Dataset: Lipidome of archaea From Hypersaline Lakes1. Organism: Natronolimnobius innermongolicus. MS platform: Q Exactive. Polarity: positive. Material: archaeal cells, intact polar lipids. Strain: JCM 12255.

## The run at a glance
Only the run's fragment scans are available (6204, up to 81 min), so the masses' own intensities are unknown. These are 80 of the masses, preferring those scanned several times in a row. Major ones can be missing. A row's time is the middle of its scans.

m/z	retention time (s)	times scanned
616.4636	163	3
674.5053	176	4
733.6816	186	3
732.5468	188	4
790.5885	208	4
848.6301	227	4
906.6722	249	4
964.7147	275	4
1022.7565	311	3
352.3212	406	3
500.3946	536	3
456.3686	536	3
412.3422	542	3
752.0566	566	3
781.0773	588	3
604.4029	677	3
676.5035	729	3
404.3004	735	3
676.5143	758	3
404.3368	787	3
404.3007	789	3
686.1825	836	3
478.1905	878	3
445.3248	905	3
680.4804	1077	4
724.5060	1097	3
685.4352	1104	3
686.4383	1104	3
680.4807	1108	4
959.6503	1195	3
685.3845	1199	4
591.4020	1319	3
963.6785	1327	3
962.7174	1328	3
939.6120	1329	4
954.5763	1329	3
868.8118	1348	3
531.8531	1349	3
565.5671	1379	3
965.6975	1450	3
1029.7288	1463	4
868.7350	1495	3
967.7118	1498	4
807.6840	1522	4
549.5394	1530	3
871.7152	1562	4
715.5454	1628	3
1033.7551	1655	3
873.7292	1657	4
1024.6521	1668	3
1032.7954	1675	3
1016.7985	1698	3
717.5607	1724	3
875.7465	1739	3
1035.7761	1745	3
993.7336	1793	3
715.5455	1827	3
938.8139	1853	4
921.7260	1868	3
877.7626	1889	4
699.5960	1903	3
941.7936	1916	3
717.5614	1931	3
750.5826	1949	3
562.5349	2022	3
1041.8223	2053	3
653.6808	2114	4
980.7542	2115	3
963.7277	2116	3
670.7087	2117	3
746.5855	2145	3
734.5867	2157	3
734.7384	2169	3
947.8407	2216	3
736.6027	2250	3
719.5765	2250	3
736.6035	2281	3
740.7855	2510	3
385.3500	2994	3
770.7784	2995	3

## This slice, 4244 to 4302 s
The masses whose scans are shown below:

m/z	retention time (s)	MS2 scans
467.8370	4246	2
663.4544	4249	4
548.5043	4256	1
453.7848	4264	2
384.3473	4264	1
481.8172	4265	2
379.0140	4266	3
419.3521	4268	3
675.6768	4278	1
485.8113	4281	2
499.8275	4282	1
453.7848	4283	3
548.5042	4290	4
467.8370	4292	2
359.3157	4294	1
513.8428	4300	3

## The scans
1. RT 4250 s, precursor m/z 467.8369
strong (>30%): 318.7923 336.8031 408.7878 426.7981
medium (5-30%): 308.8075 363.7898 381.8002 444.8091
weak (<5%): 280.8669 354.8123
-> Reads as inorganic or metal-containing ion.

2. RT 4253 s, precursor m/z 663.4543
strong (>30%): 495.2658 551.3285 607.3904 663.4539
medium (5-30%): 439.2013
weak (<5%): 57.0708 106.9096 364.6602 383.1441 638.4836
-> Ion formula probably C42H64O4P+. Another ion of the same compound would help confirm this.

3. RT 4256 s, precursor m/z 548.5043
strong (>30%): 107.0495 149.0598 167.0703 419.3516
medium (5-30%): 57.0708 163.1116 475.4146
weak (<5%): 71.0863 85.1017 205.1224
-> [M+NH4]+ of C35H62O3; probably Irganox 1076, CCCCCCCCCCCCCCCCCCOC(=O)CCc1cc(C(C)(C)C)c(O)c(C(C)(C)C)c1 or a near isomer. Likely class: Fatty Acyls.

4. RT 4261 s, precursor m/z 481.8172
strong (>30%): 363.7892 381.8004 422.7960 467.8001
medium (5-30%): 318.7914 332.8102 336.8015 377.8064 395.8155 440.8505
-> Reads as inorganic or metal-containing ion.

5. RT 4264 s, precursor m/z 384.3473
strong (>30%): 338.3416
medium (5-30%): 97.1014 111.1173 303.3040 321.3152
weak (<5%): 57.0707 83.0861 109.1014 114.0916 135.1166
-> Composition C23H46NO3+; not identified further.

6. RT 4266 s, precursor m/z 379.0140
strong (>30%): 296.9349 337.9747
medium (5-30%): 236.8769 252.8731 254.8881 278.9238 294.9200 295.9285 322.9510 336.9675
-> Reads as inorganic or metal-containing ion.

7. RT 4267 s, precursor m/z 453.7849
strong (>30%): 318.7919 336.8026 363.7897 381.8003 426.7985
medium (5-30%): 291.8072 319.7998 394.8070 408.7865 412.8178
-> Reads as inorganic or metal-containing ion.

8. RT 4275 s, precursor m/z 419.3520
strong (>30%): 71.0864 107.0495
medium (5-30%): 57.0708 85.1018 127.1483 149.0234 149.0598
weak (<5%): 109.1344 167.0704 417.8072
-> Ion C27H47O3+, likely [M+H]+ of C27H46O3; structure open.
Possible structures for C27H46O3 [M+H]+ (probability): octadecyl 3-(4-hydroxyphenyl)propanoate, CCCCCCCCCCCCCCCCCCOC(=O)CCc1ccc(O)cc1 (29%) | none of these (71%)

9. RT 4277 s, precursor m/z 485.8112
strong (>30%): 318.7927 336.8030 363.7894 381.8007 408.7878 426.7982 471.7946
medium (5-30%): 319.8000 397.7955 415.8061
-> Reads as inorganic or metal-containing ion.

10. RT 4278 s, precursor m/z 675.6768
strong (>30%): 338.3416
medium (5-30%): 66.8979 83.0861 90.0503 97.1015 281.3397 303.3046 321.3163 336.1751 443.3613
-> Possibly a dimer of the ion at 338.3416. Small ions: 97.1015 C7H13+, 83.0861 C6H11+. No formula scored well. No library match.

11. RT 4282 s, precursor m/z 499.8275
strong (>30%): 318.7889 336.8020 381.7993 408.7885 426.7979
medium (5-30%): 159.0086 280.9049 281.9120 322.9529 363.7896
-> Reads as inorganic or metal-containing ion.

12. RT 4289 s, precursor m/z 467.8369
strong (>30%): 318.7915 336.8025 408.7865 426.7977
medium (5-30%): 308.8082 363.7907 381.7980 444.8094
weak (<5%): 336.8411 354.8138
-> Reads as inorganic or metal-containing ion.

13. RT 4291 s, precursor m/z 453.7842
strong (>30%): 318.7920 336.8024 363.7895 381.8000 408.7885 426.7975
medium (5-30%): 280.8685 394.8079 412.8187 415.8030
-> Reads as inorganic or metal-containing ion.

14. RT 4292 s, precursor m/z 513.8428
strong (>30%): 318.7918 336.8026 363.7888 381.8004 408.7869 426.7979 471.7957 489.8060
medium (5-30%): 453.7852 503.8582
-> Reads as inorganic or metal-containing ion.

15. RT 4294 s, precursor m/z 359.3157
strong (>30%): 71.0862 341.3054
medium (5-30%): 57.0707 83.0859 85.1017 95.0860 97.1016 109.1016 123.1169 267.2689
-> Neutral losses: H2O to 341.3054. Probably MG 18:0, C21H42O4, as [M+H]+.

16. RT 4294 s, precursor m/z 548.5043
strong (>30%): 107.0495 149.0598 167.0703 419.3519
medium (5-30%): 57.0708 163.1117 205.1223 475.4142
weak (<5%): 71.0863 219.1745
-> [M+NH4]+ of C35H62O3; probably Irganox 1076, CCCCCCCCCCCCCCCCCCOC(=O)CCc1cc(C(C)(C)C)c(O)c(C(C)(C)C)c1 or a near isomer.

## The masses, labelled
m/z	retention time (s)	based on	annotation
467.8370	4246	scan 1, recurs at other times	probably an inorganic or metal-containing ion (perhaps background, or a peak's tail)
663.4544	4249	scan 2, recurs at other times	tentatively C42H64O4P+ (perhaps background, or a peak's tail)
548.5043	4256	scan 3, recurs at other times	likely Irganox 1076 or an isomer, C35H62O3 [M+NH4]+, usually a lab contaminant (perhaps background, or a peak's tail)
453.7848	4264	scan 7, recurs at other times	probably an inorganic or metal-containing ion (perhaps background, or a peak's tail)
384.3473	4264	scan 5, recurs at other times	probably C23H46NO3+ (perhaps background, or a peak's tail)
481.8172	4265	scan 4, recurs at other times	probably an inorganic or metal-containing ion (perhaps background, or a peak's tail)
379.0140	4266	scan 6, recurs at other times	probably an inorganic or metal-containing ion (perhaps background, or a peak's tail)
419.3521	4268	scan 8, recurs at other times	probably C27H46O3 [M+H]+ (perhaps background, or a peak's tail)
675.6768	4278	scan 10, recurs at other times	unlabelled (perhaps background, or a peak's tail)
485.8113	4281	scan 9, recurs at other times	probably an inorganic or metal-containing ion (perhaps background, or a peak's tail)
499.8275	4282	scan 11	probably an inorganic or metal-containing ion
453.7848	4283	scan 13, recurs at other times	probably an inorganic or metal-containing ion (perhaps background, or a peak's tail)
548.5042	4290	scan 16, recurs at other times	likely Irganox 1076 or an isomer, C35H62O3 [M+NH4]+, usually a lab contaminant (perhaps background, or a peak's tail)
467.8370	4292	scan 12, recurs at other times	probably an inorganic or metal-containing ion (perhaps background, or a peak's tail)
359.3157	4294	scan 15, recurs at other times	likely MG 18:0, C21H42O4 [M+H]+ (perhaps background, or a peak's tail)
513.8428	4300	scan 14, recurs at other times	probably an inorganic or metal-containing ion (perhaps background, or a peak's tail)